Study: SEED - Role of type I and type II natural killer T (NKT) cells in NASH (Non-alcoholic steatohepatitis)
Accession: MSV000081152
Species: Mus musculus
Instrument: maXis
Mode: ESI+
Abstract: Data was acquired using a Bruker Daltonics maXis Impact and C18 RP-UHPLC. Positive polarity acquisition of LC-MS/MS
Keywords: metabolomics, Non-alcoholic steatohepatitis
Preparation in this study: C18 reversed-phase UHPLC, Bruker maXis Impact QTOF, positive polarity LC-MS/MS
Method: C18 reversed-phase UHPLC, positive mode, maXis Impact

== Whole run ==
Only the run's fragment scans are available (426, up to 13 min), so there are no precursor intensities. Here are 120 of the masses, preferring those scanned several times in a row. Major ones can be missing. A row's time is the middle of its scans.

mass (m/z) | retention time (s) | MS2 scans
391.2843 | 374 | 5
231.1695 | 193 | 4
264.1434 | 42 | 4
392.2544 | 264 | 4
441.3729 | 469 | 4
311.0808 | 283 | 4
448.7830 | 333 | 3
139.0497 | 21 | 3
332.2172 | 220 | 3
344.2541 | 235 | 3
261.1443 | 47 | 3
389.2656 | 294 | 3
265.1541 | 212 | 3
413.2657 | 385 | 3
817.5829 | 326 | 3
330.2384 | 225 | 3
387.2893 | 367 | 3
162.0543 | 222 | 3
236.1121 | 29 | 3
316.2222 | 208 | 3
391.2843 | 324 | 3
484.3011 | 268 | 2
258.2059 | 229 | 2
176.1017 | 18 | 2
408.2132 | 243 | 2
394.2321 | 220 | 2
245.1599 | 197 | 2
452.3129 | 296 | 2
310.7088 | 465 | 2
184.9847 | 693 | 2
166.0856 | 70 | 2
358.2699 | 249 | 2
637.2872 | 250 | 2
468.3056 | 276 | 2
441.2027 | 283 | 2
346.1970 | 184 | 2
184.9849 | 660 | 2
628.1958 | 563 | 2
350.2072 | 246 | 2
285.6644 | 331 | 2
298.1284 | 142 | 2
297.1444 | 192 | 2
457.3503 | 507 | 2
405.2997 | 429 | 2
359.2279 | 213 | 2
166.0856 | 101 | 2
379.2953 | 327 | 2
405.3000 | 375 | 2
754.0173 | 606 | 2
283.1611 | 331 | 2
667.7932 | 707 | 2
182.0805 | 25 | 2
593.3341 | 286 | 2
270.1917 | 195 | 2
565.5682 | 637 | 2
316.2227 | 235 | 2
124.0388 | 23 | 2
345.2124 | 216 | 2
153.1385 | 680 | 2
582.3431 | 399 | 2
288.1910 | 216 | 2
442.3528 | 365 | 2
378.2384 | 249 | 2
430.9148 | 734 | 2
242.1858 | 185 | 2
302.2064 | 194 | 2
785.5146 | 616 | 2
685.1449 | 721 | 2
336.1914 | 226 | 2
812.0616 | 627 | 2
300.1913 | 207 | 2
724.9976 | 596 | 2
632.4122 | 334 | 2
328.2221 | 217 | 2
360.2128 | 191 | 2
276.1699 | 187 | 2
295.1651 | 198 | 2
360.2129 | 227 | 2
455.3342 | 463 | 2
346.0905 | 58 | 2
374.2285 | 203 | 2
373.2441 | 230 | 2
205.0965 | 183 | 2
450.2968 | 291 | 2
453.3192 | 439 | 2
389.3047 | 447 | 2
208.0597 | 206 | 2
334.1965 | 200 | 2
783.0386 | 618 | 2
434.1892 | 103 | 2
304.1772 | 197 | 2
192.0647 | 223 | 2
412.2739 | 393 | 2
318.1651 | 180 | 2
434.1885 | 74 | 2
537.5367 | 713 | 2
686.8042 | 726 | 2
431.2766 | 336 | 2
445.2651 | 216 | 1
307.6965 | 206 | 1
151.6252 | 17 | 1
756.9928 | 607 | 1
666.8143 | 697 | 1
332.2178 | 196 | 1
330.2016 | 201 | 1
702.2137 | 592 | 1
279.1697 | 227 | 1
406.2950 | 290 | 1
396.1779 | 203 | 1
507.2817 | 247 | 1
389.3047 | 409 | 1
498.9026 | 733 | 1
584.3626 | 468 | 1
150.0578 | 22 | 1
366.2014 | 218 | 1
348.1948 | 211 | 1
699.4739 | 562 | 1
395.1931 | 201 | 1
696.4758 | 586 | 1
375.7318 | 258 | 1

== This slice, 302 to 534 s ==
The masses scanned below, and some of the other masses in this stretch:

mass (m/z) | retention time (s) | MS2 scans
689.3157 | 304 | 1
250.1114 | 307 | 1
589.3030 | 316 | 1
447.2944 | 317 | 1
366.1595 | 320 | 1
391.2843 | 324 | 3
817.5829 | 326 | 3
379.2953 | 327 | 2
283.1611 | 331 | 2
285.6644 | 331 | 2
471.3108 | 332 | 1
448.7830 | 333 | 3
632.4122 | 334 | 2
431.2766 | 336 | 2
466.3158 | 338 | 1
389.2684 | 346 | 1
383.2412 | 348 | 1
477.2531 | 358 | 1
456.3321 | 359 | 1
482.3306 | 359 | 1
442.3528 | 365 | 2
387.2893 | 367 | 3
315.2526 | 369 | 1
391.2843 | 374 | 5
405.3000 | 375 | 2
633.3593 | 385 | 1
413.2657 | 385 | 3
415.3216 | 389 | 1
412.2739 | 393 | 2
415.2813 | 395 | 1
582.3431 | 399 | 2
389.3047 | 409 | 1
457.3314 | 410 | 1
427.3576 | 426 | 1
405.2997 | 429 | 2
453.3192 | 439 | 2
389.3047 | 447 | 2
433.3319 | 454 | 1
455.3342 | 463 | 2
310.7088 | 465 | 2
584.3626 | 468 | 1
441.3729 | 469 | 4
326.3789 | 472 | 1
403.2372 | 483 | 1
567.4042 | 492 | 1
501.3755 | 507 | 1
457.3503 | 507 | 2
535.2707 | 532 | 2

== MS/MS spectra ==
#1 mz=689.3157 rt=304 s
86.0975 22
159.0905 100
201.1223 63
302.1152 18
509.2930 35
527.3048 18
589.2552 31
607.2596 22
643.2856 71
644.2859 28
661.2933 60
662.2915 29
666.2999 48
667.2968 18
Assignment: By mass alone: 159.0905 C10H11N2+. Possible markers: 159.0905 (tryptophan immonium).

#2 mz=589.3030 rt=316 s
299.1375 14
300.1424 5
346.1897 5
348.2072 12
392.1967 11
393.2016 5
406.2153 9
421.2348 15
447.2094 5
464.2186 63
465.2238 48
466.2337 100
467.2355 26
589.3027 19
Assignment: Ion C33H41N4O6+, likely [M+H]+ of C33H40N4O6; structure open. Confidence 0.85.
Fragment ions: 589.3027 C33H41N4O6+ precursor | 465.2238 C28H33O6+ | 406.2153 C29H28NO+ | 392.1967 C23H26N3O3+ | 346.1897 C22H24N3O+ | 299.1375 C17H19N2O3+
Ranked candidates for C33H40N4O6 [M+H]+: CC=C1C(=CC2=NC(=Cc3[nH]c(CC4NC(=O)C(CC)=C4C)c(C)c3CCC(=O)O)C(CCC(=O)O)=C2C)NC(=O)C1C (in silico), p=0.13 | other, p=0.87

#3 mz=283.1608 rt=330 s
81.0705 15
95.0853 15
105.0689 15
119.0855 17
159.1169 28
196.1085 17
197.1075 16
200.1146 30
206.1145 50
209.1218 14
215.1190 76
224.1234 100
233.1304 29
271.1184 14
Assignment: By mass alone: 95.0853 C7H11+, 81.0705 C6H9+.

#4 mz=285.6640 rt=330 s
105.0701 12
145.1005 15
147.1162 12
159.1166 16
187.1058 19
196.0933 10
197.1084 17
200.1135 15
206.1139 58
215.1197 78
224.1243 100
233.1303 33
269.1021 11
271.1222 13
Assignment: No confident match or formula.

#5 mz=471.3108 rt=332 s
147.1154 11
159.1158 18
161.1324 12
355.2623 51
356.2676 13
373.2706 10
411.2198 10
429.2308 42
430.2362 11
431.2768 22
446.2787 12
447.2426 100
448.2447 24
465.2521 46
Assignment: By mass alone: 161.1324 C12H17+, 159.1158 C12H15+.

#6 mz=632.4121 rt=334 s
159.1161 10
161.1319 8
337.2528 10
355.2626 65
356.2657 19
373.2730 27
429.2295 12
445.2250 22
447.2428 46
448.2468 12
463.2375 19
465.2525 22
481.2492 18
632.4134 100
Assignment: By mass alone: 161.1319 C12H17+, 159.1161 C12H15+.

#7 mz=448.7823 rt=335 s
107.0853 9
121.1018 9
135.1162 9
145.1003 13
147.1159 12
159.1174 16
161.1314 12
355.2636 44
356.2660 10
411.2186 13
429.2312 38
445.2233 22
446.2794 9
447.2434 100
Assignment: By mass alone: 161.1314 C12H17+, 147.1159 C11H15+, 145.1003 C11H13+, 135.1162 C10H15+, 107.0853 C8H11+.

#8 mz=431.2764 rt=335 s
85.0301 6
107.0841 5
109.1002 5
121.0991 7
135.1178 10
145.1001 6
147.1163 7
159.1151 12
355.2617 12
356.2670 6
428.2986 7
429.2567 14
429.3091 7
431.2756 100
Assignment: Best ion formula, uncertain: C24H40NaO5+. Confidence 0.80.
Fragment ions: 431.2756 C24H40NaO5+ precursor | 355.2617 C24H35O2+ | 147.1163 C11H15+ | 145.1001 C11H13+ | 109.1002 C8H13+

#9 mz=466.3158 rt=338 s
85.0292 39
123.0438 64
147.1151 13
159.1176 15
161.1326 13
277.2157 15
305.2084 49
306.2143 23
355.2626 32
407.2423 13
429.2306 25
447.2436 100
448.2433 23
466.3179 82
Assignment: Best ion formula, uncertain: C26H44NO6+. The call may need more than this one scan.

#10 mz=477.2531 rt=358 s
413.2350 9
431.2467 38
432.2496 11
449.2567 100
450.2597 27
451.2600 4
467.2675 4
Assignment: Precursor loses CO to 449.2567, CH2O2 to 431.2467.

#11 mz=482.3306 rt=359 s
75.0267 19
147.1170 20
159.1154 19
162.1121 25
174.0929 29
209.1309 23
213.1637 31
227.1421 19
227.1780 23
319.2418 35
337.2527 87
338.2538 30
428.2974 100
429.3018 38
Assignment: Tentatively CSCCNC(=O)CCC(C)C1CCC2C3C(O)CC4CC(O)CCC4(C)C3CC(O)C12C (C27H47NO4S, [M+H]+). Confidence 0.52.
Fragment ions: 428.2974 C27H42NOS+ | 337.2527 C24H33O+ | 319.2418 C24H31+ | 227.1780 C17H23+ | 227.1421 C16H19O+ | 213.1637 C16H21+ | 209.1309 C16H17+ | 162.1121 C7H16NO3+ | 159.1154 C12H15+ | 147.1170 C11H15+ | 75.0267 C3H7S+
Ranked candidates for C27H47NO4S [M+H]+: CSCCNC(=O)CCC(C)C1CCC2C3C(O)CC4CC(O)CCC4(C)C3CC(O)C12C, p=0.52 | CSCCNC(=O)CCC(C)C1CCC2C3C(O)C(O)C4CC(O)CCC4(C)C3CCC12C, p=0.09 | other, p=0.39

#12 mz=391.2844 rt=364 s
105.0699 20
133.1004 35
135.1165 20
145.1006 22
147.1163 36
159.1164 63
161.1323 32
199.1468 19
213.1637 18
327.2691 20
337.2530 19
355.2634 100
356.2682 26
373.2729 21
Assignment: Ion C24H39O4+, likely [M+H]+ of C24H38O4; structure open. Confidence 0.79. Class: Steroids and steroid derivatives.
Fragment ions: 373.2729 C24H37O3+ | 355.2634 C24H35O2+ | 337.2530 C24H33O+ | 213.1637 C16H21+ | 199.1468 C15H19+ | 161.1323 C12H17+ | 159.1164 C12H15+ | 147.1163 C11H15+ | 145.1006 C11H13+ | 135.1165 C10H15+ | 133.1004 C10H13+ | 105.0699 C8H9+
Ranked candidates for C24H38O4 [M+H]+: CC(CCC(=O)O)C1CCC2C3CC(=O)C4CC(O)CCC4(C)C3CCC12C, p=0.09 | 3beta,7beta-Dihydroxychol-5-en-24-oic Acid, CC(CCC(=O)O)C1CCC2C3C(O)C=C4CC(O)CCC4(C)C3CCC12C, p=0.05 | other, p=0.86

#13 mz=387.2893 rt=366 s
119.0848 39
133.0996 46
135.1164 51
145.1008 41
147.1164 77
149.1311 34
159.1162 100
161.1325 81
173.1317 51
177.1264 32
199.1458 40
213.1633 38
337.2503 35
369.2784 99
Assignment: The ion is C25H39O3+. Confidence 1.00. Class: Steroids and steroid derivatives.
Fragment ions: 369.2784 C25H37O2+ | 337.2503 C24H33O+ | 213.1633 C16H21+ | 177.1264 C12H17O+ | 173.1317 C13H17+ | 161.1325 C12H17+ | 159.1162 C12H15+ | 149.1311 C11H17+ | 147.1164 C11H15+ | 145.1008 C11H13+ | 135.1164 C10H15+ | 119.0848 C9H11+

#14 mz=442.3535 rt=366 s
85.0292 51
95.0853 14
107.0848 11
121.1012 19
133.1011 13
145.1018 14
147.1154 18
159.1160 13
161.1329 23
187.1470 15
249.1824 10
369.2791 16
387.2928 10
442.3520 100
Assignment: [M+H]+ of CAR 18:1;O, C25H47NO5 (rule-based lipid annotation). The places of the oxygens and of any double bond are not determined.
Fragment ions: 442.3520 C25H48NO5+ precursor | 187.1470 C14H19+ | 161.1329 C12H17+ | 159.1160 C12H15+ | 147.1154 C11H15+ | 133.1011 C10H13+ | 121.1012 C9H13+ | 107.0848 C8H11+ | 95.0853 C7H11+

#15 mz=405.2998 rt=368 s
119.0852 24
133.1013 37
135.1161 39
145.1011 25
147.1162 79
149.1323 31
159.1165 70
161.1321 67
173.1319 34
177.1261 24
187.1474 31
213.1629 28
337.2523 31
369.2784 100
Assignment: Ion C25H41O4+, likely [M+H]+ of C25H40O4; structure open. Confidence 0.95.
Fragment ions: 369.2784 C25H37O2+ | 337.2523 C24H33O+ | 213.1629 C16H21+ | 187.1474 C14H19+ | 177.1261 C12H17O+ | 173.1319 C13H17+ | 161.1321 C12H17+ | 159.1165 C12H15+ | 149.1323 C11H17+ | 147.1162 C11H15+ | 145.1011 C11H13+ | 135.1161 C10H15+ | 133.1013 C10H13+ | 119.0852 C9H11+
Ranked candidates for C25H40O4 [M+H]+: COC(=O)CCC(C)C1CCC2C3C(=O)CC4CC(O)CCC4(C)C3CCC12C, p=0.24 | COC(=O)CCC(C)C1CCC2C3CC(=O)C4CC(O)CCC4(C)C3CCC12C, p=0.08 | other, p=0.68

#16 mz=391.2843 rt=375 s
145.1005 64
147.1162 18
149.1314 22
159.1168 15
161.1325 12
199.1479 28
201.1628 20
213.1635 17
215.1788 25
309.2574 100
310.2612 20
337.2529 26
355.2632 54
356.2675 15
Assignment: Level 2: 12-Ketolithocholic acid | C24H38O4 | [M+H]+ | CC(CCC(=O)O)C1CCC2C3CCC4CC(O)CCC4(C)C3CC(=O)C12C.
Fragment ions: 355.2632 C24H35O2+ | 337.2529 C24H33O+ | 309.2574 C23H33+ | 215.1788 C16H23+ | 213.1635 C16H21+ | 201.1628 C15H21+ | 199.1479 C15H19+ | 161.1325 C12H17+ | 159.1168 C12H15+ | 149.1314 C11H17+ | 147.1162 C11H15+ | 145.1005 C11H13+

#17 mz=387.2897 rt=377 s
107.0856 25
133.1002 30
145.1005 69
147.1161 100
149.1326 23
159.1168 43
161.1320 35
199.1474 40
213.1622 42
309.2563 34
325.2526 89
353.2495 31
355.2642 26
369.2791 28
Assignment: The ion is C25H39O3+. Confidence 1.00.
Fragment ions: 369.2791 C25H37O2+ | 325.2526 C23H33O+ | 309.2563 C23H33+ | 213.1622 C16H21+ | 199.1474 C15H19+ | 161.1320 C12H17+ | 159.1168 C12H15+ | 149.1326 C11H17+ | 147.1161 C11H15+ | 145.1005 C11H13+ | 133.1002 C10H13+ | 107.0856 C8H11+

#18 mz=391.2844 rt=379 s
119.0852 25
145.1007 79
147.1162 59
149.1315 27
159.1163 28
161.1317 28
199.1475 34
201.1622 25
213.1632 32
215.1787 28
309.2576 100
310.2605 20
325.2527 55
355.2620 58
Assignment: Neutral formula C24H38O4 ([M+H]+); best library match 12-Ketolithocholic acid, SMILES CC12C(=O)CC3C(CCC4CC(O)CCC43C)C1CCC2C(C)CCC(=O)O.
Fragment ions: 355.2620 C24H35O2+ | 309.2576 C23H33+ | 215.1787 C16H23+ | 213.1632 C16H21+ | 201.1622 C15H21+ | 199.1475 C15H19+ | 161.1317 C12H17+ | 159.1163 C12H15+ | 149.1315 C11H17+ | 147.1162 C11H15+ | 145.1007 C11H13+ | 119.0852 C9H11+

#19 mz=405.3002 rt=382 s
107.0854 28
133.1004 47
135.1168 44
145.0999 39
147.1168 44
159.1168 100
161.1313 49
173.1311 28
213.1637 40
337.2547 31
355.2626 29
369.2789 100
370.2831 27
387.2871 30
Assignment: The ion is C25H41O4+. Confidence 1.00. Class: Steroids and steroid derivatives.
Fragment ions: 387.2871 C25H39O3+ | 369.2789 C25H37O2+ | 355.2626 C24H35O2+ | 213.1637 C16H21+ | 173.1311 C13H17+ | 161.1313 C12H17+ | 159.1168 C12H15+ | 147.1168 C11H15+ | 145.0999 C11H13+ | 135.1168 C10H15+ | 133.1004 C10H13+ | 107.0854 C8H11+

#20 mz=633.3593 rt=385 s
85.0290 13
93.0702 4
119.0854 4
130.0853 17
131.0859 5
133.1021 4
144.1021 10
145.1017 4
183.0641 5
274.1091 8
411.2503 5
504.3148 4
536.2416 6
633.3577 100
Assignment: Precursor loses C5H7NO3 to 504.3148. By mass alone: 144.1021 C7H14NO2+, 119.0854 C9H11+, 93.0702 C7H9+, 85.0290 C4H5O2+.

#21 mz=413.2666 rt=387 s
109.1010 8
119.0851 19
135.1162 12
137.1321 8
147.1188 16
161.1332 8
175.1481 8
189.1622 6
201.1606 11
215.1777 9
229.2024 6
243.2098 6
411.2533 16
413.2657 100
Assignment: Tentatively 12-Ketolithocholic acid, CC(CCC(=O)O)C1CCC2C3CCC4CC(O)CCC4(C)C3CC(=O)C12C or a related isomer (C24H38O4, [M+Na]+). Another ion of the same compound would help confirm this. Confidence 0.51.
Fragment ions: 413.2657 C24H38NaO4+ precursor | 243.2098 C18H27+ | 215.1777 C16H23+ | 189.1622 C14H21+ | 175.1481 C13H19+ | 137.1321 C10H17+ | 135.1162 C10H15+ | 119.0851 C9H11+ | 109.1010 C8H13+

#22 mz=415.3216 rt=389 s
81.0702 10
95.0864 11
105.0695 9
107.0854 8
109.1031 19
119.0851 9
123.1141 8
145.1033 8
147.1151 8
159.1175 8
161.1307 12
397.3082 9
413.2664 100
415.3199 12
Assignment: By mass alone: 119.0851 C9H11+, 107.0854 C8H11+, 105.0695 C8H9+, 81.0702 C6H9+.

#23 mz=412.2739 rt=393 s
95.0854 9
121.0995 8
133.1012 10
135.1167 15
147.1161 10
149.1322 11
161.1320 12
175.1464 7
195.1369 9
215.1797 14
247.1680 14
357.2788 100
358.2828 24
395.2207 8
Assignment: By mass alone: 161.1320 C12H17+, 149.1322 C11H17+, 147.1161 C11H15+, 135.1167 C10H15+, 133.1012 C10H13+, 95.0854 C7H11+.

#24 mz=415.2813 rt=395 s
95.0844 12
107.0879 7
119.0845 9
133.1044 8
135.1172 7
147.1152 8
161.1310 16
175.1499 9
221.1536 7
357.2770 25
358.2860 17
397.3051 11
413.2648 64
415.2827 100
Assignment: The ion is C24H40NaO4+.

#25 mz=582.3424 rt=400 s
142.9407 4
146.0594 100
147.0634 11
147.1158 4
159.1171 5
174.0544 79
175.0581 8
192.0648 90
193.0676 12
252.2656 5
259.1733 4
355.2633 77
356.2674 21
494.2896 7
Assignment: Ion C34H48NO7+, likely [M+H]+ of C34H47NO7; structure open. This scan alone may not settle the call. Confidence 0.72.
Fragment ions: 494.2896 C30H40NO5+ | 355.2633 C24H35O2+ | 192.0648 C10H10NO3+ | 174.0544 C10H8NO2+ | 159.1171 C12H15+ | 146.0594 C9H8NO+
Ranked candidates for C34H47NO7 [M+H]+: CC(CCC(=O)O)C1CCC2C3C(O)CC4CC(OC(=O)CC5C(=O)Nc6ccccc65)CCC4(C)C3CC(O)C12C (in silico), p=0.16 | other, p=0.84

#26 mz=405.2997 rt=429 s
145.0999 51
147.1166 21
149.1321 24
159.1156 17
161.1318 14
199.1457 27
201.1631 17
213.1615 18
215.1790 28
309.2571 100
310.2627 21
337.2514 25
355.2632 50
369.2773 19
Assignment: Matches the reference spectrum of methyl (3alpha)-3-hydroxy-12-oxocholan-24-oate. Formula C25H40O4, ion [M+H]+, structure COC(=O)CCC(C)C1CCC2C3CCC4CC(O)CCC4(C)C3CC(=O)C12C.
Fragment ions: 369.2773 C25H37O2+ | 355.2632 C24H35O2+ | 337.2514 C24H33O+ | 309.2571 C23H33+ | 215.1790 C16H23+ | 201.1631 C15H21+ | 161.1318 C12H17+ | 159.1156 C12H15+ | 149.1321 C11H17+ | 147.1166 C11H15+ | 145.0999 C11H13+

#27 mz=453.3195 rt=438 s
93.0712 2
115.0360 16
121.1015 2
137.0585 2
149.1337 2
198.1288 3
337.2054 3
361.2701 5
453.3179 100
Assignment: Ion C24H46NaO6+, likely [M+Na]+ of C24H46O6; structure open. This scan alone may not settle the call. Confidence 0.85.
Fragment ions: 453.3179 C24H46NaO6+ precursor | 361.2701 C21H38NaO3+ | 137.0585 C8H9O2+ | 121.1015 C9H13+ | 115.0360 C3H8NaO3+

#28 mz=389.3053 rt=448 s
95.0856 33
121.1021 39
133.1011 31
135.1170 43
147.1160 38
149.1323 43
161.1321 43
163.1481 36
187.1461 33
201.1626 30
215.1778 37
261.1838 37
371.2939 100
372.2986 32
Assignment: The ion is C25H41O3+. Confidence 1.00.
Fragment ions: 371.2939 C25H39O2+ | 261.1838 C17H25O2+ | 215.1778 C16H23+ | 201.1626 C15H21+ | 163.1481 C12H19+ | 161.1321 C12H17+ | 149.1323 C11H17+ | 147.1160 C11H15+ | 135.1170 C10H15+ | 133.1011 C10H13+ | 95.0856 C7H11+

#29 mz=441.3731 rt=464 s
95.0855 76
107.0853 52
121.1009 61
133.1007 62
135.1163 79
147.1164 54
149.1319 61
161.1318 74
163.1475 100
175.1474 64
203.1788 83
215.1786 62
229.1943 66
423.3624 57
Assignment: The ion is C30H49O2+. Confidence 1.00. Class: Prenol lipids.
Fragment ions: 423.3624 C30H47O+ | 229.1943 C17H25+ | 215.1786 C16H23+ | 203.1788 C15H23+ | 175.1474 C13H19+ | 163.1475 C12H19+ | 161.1318 C12H17+ | 149.1319 C11H17+ | 147.1164 C11H15+ | 135.1163 C10H15+ | 133.1007 C10H13+ | 121.1009 C9H13+ | 107.0853 C8H11+ | 95.0855 C7H11+

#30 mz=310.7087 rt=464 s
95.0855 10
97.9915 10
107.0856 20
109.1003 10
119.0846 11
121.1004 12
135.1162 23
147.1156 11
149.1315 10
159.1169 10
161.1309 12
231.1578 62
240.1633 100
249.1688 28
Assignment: By mass alone: 109.1003 C8H13+, 107.0856 C8H11+, 95.0855 C7H11+.

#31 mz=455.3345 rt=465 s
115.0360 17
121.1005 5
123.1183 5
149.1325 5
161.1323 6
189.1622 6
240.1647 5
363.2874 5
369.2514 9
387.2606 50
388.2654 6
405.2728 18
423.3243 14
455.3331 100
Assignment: Best ion formula, uncertain: C24H48NaO6+. This scan alone may not settle the call.

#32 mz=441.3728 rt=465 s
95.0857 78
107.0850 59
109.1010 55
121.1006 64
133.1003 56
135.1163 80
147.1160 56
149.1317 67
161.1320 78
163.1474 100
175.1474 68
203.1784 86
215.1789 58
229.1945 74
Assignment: [M+H]+, C30H48O2, CC1(C)C=CC2(C)CCC3(C)C(=CCC4C5(C)CCC(O)C(C)(CO)C5CCC43C)C2C1, Soyaspongenol C [level 2].
Fragment ions: 229.1945 C17H25+ | 215.1789 C16H23+ | 203.1784 C15H23+ | 175.1474 C13H19+ | 163.1474 C12H19+ | 161.1320 C12H17+ | 149.1317 C11H17+ | 147.1160 C11H15+ | 135.1163 C10H15+ | 133.1003 C10H13+ | 121.1006 C9H13+ | 109.1010 C8H13+ | 107.0850 C8H11+ | 95.0857 C7H11+

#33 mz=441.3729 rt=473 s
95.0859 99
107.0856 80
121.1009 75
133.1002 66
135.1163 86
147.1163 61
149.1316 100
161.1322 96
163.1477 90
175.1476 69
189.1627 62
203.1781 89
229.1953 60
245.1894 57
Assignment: C30H48O2, seen as [M+H]+. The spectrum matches Soyaspongenol C, CC1(C)C=CC2(C)CCC3(C)C(=CCC4C5(C)CCC(O)C(C)(CO)C5CCC43C)C2C1 (MSI level 2). Regioisomers cannot be ruled out by MS2.
Fragment ions: 229.1953 C17H25+ | 203.1781 C15H23+ | 189.1627 C14H21+ | 175.1476 C13H19+ | 163.1477 C12H19+ | 161.1322 C12H17+ | 149.1316 C11H17+ | 147.1163 C11H15+ | 135.1163 C10H15+ | 133.1002 C10H13+ | 121.1009 C9H13+ | 107.0856 C8H11+ | 95.0859 C7H11+

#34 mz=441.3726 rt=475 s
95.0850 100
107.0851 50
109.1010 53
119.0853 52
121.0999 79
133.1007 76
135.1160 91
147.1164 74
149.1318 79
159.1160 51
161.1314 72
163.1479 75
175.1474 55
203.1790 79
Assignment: The ion is C30H49O2+. Confidence 0.95. Class: Prenol lipids. This scan alone may not settle the call.
Fragment ions: 203.1790 C15H23+ | 175.1474 C13H19+ | 163.1479 C12H19+ | 161.1314 C12H17+ | 159.1160 C12H15+ | 149.1318 C11H17+ | 147.1164 C11H15+ | 135.1160 C10H15+ | 133.1007 C10H13+ | 121.0999 C9H13+ | 119.0853 C9H11+ | 109.1010 C8H13+ | 107.0851 C8H11+ | 95.0850 C7H11+

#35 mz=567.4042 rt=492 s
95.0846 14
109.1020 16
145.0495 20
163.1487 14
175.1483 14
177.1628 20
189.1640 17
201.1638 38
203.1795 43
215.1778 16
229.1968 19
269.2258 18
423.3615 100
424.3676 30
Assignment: Best ion formula, uncertain: C36H55O5+. Confidence 0.88.
Fragment ions: 423.3615 C30H47O+ | 269.2258 C20H29+ | 215.1778 C16H23+ | 203.1795 C15H23+ | 201.1638 C15H21+ | 189.1640 C14H21+ | 177.1628 C13H21+ | 175.1483 C13H19+ | 145.0495 C6H9O4+ | 95.0846 C7H11+
Ranked candidates for C36H56O6 [M+H-H2O]+: CC1=C(O)C(=O)CC(OC2CC(C)(C)CC3C4=CCC5C6(C)CCC(O)C(C)(CO)C6CCC5(C)C4(C)CCC23C)O1, p=0.14 | other, p=0.86

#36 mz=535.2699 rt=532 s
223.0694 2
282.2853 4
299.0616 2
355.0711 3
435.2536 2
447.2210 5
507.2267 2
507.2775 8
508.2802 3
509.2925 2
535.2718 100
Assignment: Reads as siloxane background ion. This scan alone may not settle the call. Confidence 0.93.

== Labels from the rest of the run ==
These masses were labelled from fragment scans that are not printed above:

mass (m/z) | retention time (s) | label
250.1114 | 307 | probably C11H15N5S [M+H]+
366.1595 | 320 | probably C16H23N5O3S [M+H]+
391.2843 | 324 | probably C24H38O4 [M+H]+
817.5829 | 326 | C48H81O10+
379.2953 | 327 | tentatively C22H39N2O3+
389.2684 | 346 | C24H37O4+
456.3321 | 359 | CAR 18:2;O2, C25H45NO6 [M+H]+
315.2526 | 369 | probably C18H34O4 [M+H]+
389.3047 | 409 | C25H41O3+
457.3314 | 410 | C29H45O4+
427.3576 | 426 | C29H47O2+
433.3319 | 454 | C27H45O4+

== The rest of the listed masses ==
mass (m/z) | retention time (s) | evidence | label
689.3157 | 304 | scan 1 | unknown
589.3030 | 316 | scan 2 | probably C33H40N4O6 [M+H]+
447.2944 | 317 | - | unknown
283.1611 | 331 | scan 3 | unknown
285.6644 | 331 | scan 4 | unknown
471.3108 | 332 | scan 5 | unknown
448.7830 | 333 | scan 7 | unknown
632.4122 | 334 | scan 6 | unknown
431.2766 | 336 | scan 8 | tentatively C24H40NaO5+
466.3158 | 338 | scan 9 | tentatively C26H44NO6+
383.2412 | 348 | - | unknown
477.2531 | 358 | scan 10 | unknown
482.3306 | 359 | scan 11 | tentatively CSCCNC(=O)CCC(C)C1CCC2C3C(O)CC4CC(O)CCC4(C)C3CC(O)C12C, C27H47NO4S [M+H]+
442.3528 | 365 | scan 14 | CAR 18:1;O, C25H47NO5 [M+H]+
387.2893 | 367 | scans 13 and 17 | C25H39O3+
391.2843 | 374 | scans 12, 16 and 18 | putatively 12-Ketolithocholic acid, C24H38O4 [M+H]+
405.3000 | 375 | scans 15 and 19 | probably C25H40O4 [M+H]+
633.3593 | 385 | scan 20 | unknown
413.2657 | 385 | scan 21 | tentatively 12-Ketolithocholic acid or an isomer, C24H38O4 [M+Na]+
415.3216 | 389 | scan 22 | unknown
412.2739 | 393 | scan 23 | unknown
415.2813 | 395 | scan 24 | probably C24H40NaO4+
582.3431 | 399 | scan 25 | probably C34H47NO7 [M+H]+
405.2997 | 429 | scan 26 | putatively methyl (3alpha)-3-hydroxy-12-oxocholan-24-oate, C25H40O4 [M+H]+
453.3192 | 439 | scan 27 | probably C24H46O6 [M+Na]+
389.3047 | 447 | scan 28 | C25H41O3+
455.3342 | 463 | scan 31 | tentatively C24H48NaO6+
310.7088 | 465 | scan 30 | unknown
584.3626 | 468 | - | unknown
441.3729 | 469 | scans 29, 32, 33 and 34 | putatively Soyaspongenol C, C30H48O2 [M+H]+
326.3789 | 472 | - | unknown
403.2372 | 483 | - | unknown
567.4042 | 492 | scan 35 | tentatively C36H55O5+
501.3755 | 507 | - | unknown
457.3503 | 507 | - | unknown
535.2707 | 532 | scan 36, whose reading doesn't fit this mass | unknown